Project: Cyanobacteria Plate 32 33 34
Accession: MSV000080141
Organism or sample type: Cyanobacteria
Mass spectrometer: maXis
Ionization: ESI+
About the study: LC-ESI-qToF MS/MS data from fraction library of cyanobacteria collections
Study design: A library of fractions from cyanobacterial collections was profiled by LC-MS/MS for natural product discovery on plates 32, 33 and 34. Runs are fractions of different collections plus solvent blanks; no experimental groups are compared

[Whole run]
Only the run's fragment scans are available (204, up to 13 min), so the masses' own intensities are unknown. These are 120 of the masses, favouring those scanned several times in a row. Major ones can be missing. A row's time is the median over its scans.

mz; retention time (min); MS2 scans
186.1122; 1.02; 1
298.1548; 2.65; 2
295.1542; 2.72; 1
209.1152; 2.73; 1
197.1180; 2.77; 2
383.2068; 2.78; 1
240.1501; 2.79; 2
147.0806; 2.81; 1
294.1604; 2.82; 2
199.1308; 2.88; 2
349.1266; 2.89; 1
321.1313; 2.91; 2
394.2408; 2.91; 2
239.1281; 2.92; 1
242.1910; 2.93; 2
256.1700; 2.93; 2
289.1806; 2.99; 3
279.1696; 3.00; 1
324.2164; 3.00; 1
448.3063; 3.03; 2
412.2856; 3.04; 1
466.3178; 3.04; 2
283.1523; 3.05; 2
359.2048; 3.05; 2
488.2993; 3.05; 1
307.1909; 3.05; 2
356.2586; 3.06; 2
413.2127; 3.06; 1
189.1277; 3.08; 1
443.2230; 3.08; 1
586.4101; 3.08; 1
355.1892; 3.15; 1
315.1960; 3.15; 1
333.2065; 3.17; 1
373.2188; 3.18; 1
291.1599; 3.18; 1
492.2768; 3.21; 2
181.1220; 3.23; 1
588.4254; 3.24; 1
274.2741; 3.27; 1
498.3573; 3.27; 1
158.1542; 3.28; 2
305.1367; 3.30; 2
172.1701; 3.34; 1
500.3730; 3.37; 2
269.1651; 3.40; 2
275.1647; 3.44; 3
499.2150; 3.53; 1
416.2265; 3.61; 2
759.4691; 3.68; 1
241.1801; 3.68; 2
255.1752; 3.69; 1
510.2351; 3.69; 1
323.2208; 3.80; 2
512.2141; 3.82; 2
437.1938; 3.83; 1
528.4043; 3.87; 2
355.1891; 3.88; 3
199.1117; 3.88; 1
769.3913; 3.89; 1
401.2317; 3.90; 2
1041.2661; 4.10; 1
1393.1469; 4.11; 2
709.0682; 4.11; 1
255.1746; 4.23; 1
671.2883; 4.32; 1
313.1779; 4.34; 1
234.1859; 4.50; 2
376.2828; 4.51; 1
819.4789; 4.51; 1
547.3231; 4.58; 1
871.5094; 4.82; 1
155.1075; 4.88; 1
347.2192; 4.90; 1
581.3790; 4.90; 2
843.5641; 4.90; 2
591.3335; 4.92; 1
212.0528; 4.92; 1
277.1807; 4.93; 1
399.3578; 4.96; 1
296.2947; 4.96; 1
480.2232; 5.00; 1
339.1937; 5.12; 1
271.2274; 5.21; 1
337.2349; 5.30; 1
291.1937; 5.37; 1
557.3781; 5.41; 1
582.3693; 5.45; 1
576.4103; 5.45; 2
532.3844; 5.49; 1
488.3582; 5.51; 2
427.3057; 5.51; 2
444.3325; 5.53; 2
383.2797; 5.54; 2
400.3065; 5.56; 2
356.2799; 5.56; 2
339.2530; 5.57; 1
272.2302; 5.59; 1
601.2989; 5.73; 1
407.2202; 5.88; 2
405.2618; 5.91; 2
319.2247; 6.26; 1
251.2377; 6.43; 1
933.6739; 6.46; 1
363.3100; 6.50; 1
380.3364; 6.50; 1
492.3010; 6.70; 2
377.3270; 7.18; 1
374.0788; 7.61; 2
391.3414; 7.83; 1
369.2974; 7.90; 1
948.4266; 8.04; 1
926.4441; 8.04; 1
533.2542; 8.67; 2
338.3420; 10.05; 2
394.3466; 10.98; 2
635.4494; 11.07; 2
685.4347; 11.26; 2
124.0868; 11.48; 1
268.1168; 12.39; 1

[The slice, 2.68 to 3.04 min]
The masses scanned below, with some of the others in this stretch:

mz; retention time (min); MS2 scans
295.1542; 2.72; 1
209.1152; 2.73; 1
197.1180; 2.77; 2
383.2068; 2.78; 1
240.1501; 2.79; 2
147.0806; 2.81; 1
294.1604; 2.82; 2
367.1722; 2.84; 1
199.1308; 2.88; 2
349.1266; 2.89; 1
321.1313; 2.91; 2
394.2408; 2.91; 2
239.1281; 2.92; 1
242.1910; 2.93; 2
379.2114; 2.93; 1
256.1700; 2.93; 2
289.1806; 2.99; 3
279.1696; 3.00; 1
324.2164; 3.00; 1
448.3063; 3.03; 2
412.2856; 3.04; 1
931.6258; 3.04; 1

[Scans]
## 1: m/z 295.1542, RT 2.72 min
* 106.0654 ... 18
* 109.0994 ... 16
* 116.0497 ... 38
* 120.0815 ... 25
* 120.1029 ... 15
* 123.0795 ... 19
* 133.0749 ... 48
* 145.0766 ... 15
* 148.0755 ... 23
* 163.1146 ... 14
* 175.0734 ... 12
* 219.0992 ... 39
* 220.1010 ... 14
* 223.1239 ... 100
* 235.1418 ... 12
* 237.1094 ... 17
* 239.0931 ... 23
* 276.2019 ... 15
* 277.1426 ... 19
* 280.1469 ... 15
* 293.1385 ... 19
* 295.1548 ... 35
Losses from the precursor: H2O to 277.1426. Small ions: 120.1029 C5H14NO2+, 120.0815 C8H10N+, 116.0497 C8H6N+, 106.0654 C7H8N+. Often a marker: 120.0815 (phenylalanine immonium); isomers are possible.

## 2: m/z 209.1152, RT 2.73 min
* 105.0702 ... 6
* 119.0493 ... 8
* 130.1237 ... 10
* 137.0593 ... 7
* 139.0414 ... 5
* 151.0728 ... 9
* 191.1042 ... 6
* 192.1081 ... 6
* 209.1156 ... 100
Ion formula probably C10H18NaO3+.

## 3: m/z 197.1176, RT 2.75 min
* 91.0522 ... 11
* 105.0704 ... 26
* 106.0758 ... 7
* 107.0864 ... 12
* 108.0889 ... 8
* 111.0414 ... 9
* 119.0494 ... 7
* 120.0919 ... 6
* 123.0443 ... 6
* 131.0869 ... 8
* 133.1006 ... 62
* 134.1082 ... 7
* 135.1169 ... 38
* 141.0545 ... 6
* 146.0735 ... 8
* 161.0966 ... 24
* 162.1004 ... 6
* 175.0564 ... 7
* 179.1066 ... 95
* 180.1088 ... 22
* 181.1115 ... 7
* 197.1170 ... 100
[M+H]+ of C11H16O3, probably Loliolide, CC1(C)CC(O)CC2(C)OC(=O)C=C12. Class: Benzofurans.
Candidates for C11H16O3 [M+H]+, with the chance of each:
  Loliolide, CC1(C)CC(O)CC2(C)OC(=O)C=C12 (0.80)
  other (0.20)
Peak formulas, by exact mass:
  105.0704 C8H9+ loss of C3H8O3
  107.0864 C8H11+ loss of C3H6O3
  119.0494 C8H7O+
  123.0443 C7H7O2+ loss of C4H10O
  133.1006 C10H13+ loss of CH2O2 + H2O
  135.1169 C10H15+ loss of CH2O3
  141.0545 C7H9O3+ loss of C4H8
  161.0966 C11H13O+ loss of 2 H2O
  179.1066 C11H15O2+ loss of H2O
  197.1170 C11H17O3+ (precursor)

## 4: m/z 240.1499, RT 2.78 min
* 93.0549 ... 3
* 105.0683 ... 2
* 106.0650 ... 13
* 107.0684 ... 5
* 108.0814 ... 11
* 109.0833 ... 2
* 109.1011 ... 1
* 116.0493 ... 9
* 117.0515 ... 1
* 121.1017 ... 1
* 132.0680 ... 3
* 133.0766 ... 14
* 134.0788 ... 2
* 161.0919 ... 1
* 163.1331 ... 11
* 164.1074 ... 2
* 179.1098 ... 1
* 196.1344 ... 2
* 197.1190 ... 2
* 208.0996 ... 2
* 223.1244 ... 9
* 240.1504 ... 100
[M+H]+ of C15H17N3: Ditolylguanidine, Cc1ccccc1N=C(N)Nc1ccccc1C. Class: Benzene and substituted derivatives.
Candidates for C15H17N3 [M+H]+, with the chance of each:
  Ditolylguanidine, Cc1ccccc1N=C(N)Nc1ccccc1C (0.98)
  other (0.02)
Peak formulas, by exact mass:
  106.0650 C7H8N+ (piece *Nc1ccccc1C)
  108.0814 C7H10N+ (piece *Nc1ccccc1C)
  109.1011 C8H13+
  116.0493 C8H6N+
  121.1017 C9H13+
  132.0680 C8H8N2+•
  133.0766 C8H9N2+ (piece *C(N)=Nc1ccccc1C)
  197.1190 C14H15N+•
  208.0996 C14H12N2+•
  240.1504 C15H18N3+ (precursor)

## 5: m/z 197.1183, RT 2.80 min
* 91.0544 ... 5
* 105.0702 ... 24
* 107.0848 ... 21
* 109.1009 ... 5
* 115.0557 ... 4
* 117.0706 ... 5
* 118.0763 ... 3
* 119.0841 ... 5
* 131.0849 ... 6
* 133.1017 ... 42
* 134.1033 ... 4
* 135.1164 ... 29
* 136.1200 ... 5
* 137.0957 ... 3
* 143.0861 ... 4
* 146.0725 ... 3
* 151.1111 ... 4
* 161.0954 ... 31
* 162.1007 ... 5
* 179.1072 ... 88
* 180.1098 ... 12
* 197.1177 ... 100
[M+H]+ of C11H16O3, probably Loliolide, CC1(C)CC(O)CC2(C)OC(=O)C=C12. Class: Benzofurans.
Candidates for C11H16O3 [M+H]+, with the chance of each:
  Loliolide, CC1(C)CC(O)CC2(C)OC(=O)C=C12 (0.82)
  other (0.18)
Peak formulas, by exact mass:
  91.0544 C7H7+
  105.0702 C8H9+ loss of C3H8O3
  107.0848 C8H11+ loss of C3H6O3
  109.1009 C8H13+ loss of C3H4O3
  117.0706 C9H9+
  131.0849 C10H11+
  133.1017 C10H13+ loss of CH2O2 + H2O
  135.1164 C10H15+ loss of CH2O3
  143.0861 C11H11+ loss of 3 H2O
  151.1111 C10H15O+ loss of CH2O2
  161.0954 C11H13O+ loss of 2 H2O
  179.1072 C11H15O2+ loss of H2O
  197.1177 C11H17O3+ (precursor)

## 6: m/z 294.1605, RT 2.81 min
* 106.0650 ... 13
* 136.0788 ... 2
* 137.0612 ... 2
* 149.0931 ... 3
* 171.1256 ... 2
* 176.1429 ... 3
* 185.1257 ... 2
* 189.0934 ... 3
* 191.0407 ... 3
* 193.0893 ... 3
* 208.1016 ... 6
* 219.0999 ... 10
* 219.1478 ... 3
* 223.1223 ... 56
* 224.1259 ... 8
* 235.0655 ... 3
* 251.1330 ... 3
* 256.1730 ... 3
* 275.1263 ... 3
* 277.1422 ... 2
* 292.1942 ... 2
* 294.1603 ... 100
Ion C18H20N3O+, likely [M+H]+ of C18H19N3O; structure open.
Peak formulas, by exact mass:
  106.0650 C7H8N+
  223.1223 C15H15N2+ loss of C3H5NO
  294.1603 C18H20N3O+ (precursor)

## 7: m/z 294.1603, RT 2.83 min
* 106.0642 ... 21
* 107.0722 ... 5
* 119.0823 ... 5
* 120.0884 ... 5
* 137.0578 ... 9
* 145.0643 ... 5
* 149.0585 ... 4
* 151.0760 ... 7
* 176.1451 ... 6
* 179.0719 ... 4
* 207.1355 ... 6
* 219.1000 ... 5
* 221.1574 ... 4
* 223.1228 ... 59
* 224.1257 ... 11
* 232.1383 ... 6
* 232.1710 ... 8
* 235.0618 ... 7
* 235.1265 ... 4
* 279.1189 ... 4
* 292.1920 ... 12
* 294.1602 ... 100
Ion C18H20N3O+, likely [M+H]+ of C18H19N3O; structure open.
Peak formulas, by exact mass:
  106.0642 C7H8N+
  137.0578 C6H7N3O+•
  145.0643 C10H9O+
  223.1228 C15H15N2+ loss of C3H5NO
  294.1602 C18H20N3O+ (precursor)

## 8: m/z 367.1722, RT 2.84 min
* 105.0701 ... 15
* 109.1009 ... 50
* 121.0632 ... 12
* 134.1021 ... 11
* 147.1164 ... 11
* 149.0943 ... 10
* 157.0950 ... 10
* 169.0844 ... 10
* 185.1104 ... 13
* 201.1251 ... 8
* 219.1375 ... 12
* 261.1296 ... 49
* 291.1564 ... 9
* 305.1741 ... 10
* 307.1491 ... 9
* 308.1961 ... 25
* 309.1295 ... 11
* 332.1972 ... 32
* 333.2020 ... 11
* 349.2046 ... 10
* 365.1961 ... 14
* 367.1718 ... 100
Losses from the precursor: C2H4O2 to 307.1491. Small ions: 147.1164 C11H15+, 109.1009 C8H13+, 105.0701 C8H9+.

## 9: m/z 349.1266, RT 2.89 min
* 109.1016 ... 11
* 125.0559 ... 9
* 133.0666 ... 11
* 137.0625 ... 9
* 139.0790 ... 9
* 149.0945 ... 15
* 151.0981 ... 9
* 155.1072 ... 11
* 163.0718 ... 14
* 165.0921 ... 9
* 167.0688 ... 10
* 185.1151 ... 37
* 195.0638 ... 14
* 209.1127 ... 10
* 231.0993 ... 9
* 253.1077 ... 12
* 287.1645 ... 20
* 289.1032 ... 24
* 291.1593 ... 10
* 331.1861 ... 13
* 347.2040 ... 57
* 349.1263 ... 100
Ion formula probably C16H22NaO7+. A better scan would help confirm this.

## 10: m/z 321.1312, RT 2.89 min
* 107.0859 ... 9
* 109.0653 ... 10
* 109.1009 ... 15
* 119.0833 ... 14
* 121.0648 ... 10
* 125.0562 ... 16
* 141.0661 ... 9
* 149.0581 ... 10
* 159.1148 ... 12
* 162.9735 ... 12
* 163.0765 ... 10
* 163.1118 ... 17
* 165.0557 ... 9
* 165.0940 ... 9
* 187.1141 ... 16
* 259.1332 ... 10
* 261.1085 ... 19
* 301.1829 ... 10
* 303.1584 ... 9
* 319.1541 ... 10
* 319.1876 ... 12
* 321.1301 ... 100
Ion formula C15H22NaO6+; adduct and structure open.

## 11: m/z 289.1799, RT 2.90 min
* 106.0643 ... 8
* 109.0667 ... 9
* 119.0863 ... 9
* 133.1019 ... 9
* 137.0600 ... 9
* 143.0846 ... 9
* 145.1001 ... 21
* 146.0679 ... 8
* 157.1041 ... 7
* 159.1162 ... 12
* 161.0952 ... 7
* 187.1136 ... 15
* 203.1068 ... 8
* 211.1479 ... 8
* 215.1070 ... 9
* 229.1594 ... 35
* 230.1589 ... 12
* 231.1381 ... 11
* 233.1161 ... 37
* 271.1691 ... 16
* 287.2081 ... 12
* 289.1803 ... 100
Ion formula C18H25O3+; adduct and structure open.
Peak formulas, by exact mass:
  119.0863 C9H11+
  133.1019 C10H13+
  137.0600 C8H9O2+
  143.0846 C11H11+
  145.1001 C11H13+
  159.1162 C12H15+
  161.0952 C11H13O+
  203.1068 C13H15O2+ loss of C5H10O
  211.1479 C16H19+ loss of C2H6O3
  215.1070 C14H15O2+ loss of C4H10O
  229.1594 C16H21O+ loss of C2H4O2
  231.1381 C15H19O2+ loss of C3H6O
  233.1161 C14H17O3+ loss of C4H8
  271.1691 C18H23O2+ loss of H2O
  289.1803 C18H25O3+ (precursor)

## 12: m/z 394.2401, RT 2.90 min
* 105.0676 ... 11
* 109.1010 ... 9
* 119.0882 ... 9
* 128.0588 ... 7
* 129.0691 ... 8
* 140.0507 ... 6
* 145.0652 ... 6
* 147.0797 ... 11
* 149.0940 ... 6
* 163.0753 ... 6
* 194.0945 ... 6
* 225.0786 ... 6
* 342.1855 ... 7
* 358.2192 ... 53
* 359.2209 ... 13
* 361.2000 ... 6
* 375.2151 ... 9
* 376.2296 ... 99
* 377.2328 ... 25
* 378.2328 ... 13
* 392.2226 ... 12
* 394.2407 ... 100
Ion formula probably C22H36NO3S+. A better scan would help confirm this.
Peak formulas, by exact mass:
  109.1010 C8H13+
  119.0882 C6H15S+
  129.0691 C10H9+
  145.0652 C10H9O+
  147.0797 C10H11O+
  163.0753 C10H11O2+
  358.2192 C22H32NOS+ loss of 2 H2O
  376.2296 C22H34NO2S+ loss of H2O
  394.2407 C22H36NO3S+ (precursor)

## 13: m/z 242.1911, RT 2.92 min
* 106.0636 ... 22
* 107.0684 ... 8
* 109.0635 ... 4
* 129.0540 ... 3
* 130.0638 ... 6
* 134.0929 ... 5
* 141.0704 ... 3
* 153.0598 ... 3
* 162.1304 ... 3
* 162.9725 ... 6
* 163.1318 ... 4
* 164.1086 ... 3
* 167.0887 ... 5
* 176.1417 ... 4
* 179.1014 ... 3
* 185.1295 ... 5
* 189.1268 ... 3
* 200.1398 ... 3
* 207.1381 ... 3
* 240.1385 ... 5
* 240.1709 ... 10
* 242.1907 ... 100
Ion formula probably C17H24N+. A better scan would help confirm this.

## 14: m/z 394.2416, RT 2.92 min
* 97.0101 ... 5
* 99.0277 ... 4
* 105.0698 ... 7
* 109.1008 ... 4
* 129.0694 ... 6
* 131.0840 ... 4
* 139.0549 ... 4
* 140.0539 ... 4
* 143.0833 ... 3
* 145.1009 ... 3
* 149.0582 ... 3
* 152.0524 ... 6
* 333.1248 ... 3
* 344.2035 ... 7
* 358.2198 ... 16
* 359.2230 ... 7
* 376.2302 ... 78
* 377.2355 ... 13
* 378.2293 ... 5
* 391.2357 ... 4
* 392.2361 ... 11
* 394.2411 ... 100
Ion formula probably C22H36NO3S+. A better scan would help confirm this.
Peak formulas, by exact mass:
  97.0101 C5H5S+
  105.0698 C8H9+
  109.1008 C8H13+
  129.0694 C10H9+
  139.0549 C11H7+
  145.1009 C11H13+
  152.0524 C8H10NS+
  344.2035 C21H30NOS+
  358.2198 C22H32NOS+ loss of 2 H2O
  376.2302 C22H34NO2S+ loss of H2O
  394.2411 C22H36NO3S+ (precursor)

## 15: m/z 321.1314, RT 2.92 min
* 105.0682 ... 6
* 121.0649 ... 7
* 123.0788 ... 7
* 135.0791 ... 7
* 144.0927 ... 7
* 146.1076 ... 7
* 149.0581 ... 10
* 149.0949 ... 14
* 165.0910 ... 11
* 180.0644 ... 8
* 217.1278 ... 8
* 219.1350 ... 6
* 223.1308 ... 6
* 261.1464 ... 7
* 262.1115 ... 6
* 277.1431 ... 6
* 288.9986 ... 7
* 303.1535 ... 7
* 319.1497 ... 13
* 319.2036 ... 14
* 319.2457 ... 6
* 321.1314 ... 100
Ion formula probably C15H22NaO6+.

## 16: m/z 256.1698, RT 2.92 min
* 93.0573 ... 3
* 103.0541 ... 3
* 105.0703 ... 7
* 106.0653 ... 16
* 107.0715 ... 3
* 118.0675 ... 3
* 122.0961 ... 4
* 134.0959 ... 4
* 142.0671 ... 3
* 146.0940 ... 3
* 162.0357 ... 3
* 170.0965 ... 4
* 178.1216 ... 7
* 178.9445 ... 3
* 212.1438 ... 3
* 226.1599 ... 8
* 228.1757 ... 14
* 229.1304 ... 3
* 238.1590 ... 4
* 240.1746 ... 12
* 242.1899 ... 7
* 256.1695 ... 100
Ion formula C17H22NO+; adduct and structure open.
Peak formulas, by exact mass:
  93.0573 C6H7N+•
  103.0541 C8H7+
  105.0703 C8H9+
  106.0653 C7H8N+
  122.0961 C8H12N+
  134.0959 C9H12N+
  170.0965 C12H12N+ loss of C5H10O
  178.1216 C11H16NO+ loss of C6H6
  212.1438 C15H18N+ loss of C2H4O
  226.1599 C16H20N+ loss of CH2O
  228.1757 C16H22N+ loss of CO
  238.1590 C17H20N+ loss of H2O
  256.1695 C17H22NO+ (precursor)

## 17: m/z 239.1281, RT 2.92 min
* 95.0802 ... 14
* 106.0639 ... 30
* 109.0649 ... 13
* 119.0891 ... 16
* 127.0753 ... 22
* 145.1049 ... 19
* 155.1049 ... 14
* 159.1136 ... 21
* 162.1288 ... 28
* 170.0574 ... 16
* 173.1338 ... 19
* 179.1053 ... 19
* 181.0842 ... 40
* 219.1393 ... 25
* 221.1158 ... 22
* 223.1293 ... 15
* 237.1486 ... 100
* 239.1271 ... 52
Ion formula C13H19O4+; adduct and structure open. A better scan would help confirm this.

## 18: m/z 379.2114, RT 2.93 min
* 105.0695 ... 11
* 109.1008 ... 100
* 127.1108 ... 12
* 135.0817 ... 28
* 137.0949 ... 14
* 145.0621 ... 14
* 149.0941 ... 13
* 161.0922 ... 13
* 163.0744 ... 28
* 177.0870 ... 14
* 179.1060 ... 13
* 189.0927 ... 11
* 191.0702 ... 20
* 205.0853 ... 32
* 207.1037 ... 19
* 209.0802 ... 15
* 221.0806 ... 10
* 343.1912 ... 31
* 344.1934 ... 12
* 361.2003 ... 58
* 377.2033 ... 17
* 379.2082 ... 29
Ion C21H31O6+, likely [M+H]+ of C21H30O6; structure open.
Peak formulas, by exact mass:
  105.0695 C8H9+
  109.1008 C8H13+
  127.1108 C8H15O+
  137.0949 C9H13O+
  163.0744 C10H11O2+
  179.1060 C11H15O2+
  191.0702 C11H11O3+
  205.0853 C12H13O3+
  209.0802 C11H13O4+
  221.0806 C12H13O4+
  343.1912 C21H27O4+ loss of 2 H2O
  361.2003 C21H29O5+ loss of H2O

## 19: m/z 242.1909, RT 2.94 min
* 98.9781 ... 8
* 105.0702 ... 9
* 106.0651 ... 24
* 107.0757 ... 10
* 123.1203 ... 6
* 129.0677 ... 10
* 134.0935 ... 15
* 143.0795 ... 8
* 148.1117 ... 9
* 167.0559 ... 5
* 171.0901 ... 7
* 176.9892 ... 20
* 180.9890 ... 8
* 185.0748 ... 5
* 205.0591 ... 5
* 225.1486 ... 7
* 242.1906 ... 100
Ion formula probably C17H24N+.

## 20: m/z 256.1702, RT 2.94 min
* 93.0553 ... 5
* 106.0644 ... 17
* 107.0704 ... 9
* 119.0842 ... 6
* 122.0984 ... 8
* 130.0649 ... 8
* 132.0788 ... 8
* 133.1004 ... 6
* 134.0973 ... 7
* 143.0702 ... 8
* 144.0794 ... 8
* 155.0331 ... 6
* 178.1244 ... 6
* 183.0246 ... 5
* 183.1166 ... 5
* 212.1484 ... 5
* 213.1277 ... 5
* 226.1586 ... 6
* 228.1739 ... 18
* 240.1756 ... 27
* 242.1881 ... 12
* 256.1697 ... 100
Ion formula C17H22NO+; adduct and structure open.

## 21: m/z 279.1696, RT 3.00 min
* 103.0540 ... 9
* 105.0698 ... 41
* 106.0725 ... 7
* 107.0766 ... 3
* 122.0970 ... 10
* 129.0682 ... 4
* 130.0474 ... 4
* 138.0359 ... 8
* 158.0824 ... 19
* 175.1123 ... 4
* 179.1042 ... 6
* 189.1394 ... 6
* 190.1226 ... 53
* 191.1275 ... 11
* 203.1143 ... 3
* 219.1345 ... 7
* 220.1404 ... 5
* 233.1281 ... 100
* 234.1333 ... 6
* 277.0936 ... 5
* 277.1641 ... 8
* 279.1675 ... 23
[M+H]+ of C15H22N2O3, probably santacruzamate A, CCOC(=O)NCCCC(=O)NCCc1ccccc1. Class: Carboxylic acids and derivatives.
Candidates for C15H22N2O3 [M+H]+, with the chance of each:
  santacruzamate A, CCOC(=O)NCCCC(=O)NCCc1ccccc1 (0.89)
  other (0.11)
Peak formulas, by exact mass:
  103.0540 C8H7+
  105.0698 C8H9+ (piece *CCc1ccccc1)
  122.0970 C8H12N+ (piece *NCCc1ccccc1)
  189.1394 C12H17N2+ loss of C3H6O3
  190.1226 C12H16NO+ (piece *CCCC(=O)NCCc1ccccc1)
  233.1281 C13H17N2O2+ loss of C2H6O

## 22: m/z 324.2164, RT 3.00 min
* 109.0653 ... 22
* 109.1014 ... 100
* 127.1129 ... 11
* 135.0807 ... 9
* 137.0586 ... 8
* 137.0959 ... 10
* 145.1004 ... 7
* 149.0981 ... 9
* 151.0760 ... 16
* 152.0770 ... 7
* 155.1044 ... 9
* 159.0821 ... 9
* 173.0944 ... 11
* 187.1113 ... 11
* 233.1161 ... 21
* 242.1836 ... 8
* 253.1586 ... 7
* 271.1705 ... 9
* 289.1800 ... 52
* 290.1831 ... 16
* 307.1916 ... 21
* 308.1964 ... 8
Ion C18H30NO4+, likely [M+NH4]+ of C18H26O4; structure open.
Candidates for C18H26O4 [M+NH4]+, with the chance of each:
  CC(=O)C=CC=C(C)C(=O)CC12OC1(C)CC(O)CC2(C)C (0.21)
  CC1(C)CCCC(C)(C(=O)CCc2ccoc2)C1CC(=O)O (0.12)
  other (0.67)
Peak formulas, by exact mass:
  109.0653 C7H9O+
  109.1014 C8H13+
  135.0807 C9H11O+
  137.0586 C8H9O2+
  137.0959 C9H13O+
  145.1004 C11H13+
  151.0760 C9H11O2+
  253.1586 C18H21O+
  271.1705 C18H23O2+ loss of 2 H2O + NH3
  289.1800 C18H25O3+ loss of H2O + NH3
  307.1916 C18H27O4+ loss of NH3

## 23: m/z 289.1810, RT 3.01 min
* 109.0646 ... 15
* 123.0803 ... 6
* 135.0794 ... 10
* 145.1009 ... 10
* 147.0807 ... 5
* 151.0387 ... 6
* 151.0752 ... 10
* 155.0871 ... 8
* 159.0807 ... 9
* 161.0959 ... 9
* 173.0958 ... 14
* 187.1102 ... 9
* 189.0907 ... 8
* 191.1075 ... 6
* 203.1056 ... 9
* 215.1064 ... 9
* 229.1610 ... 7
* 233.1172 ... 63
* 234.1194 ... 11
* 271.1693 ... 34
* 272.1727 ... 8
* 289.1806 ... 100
Comes out with scan 22, and the two masses fit one molecule, C18H26O4, as [M+NH4]+ there and [M+H-H2O]+ here. That would make the ion C18H25O3+.
Peak formulas, by exact mass:
  109.0646 C7H9O+
  123.0803 C8H11O+
  135.0794 C9H11O+
  145.1009 C11H13+
  147.0807 C10H11O+
  151.0387 C8H7O3+
  151.0752 C9H11O2+
  159.0807 C11H11O+
  161.0959 C11H13O+
  173.0958 C12H13O+
  189.0907 C12H13O2+
  191.1075 C12H15O2+ loss of C6H10O
  203.1056 C13H15O2+ loss of C5H10O
  215.1064 C14H15O2+ loss of C4H10O
  233.1172 C14H17O3+ loss of C4H8
  271.1693 C18H23O2+ loss of H2O
  289.1806 C18H25O3+ (precursor)

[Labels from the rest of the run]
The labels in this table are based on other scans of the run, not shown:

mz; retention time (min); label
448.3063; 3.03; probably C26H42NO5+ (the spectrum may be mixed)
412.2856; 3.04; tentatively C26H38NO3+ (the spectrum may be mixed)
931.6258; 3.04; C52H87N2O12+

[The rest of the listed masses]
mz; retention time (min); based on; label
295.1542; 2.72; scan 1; unknown
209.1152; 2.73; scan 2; tentatively C10H18NaO3+
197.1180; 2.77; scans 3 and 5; likely Loliolide, C11H16O3 [M+H]+
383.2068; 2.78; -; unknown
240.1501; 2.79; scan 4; Ditolylguanidine, C15H17N3 [M+H]+, usually a lab contaminant
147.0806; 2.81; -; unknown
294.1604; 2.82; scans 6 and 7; probably C18H19N3O [M+H]+
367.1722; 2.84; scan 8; unknown
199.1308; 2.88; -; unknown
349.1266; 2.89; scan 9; tentatively C16H22NaO7+
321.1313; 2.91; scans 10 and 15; probably C15H22NaO6+
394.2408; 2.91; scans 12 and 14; tentatively C22H36NO3S+
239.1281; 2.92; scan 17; probably C13H19O4+
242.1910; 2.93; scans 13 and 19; tentatively C17H24N+
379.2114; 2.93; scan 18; probably C21H30O6 [M+H]+
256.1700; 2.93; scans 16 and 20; C17H22NO+
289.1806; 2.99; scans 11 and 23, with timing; probably [M+H-H2O]+ of the molecule that gives 324.2164 (C18H26O4)
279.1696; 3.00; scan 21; likely santacruzamate A, C15H22N2O3 [M+H]+
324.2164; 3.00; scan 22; probably C18H26O4 [M+NH4]+

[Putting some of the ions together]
- At 3.00 min, 2 masses probably come from one molecule, C18H26O4: 324.2164 [M+NH4]+ and 289.1806 [M+H-H2O]+.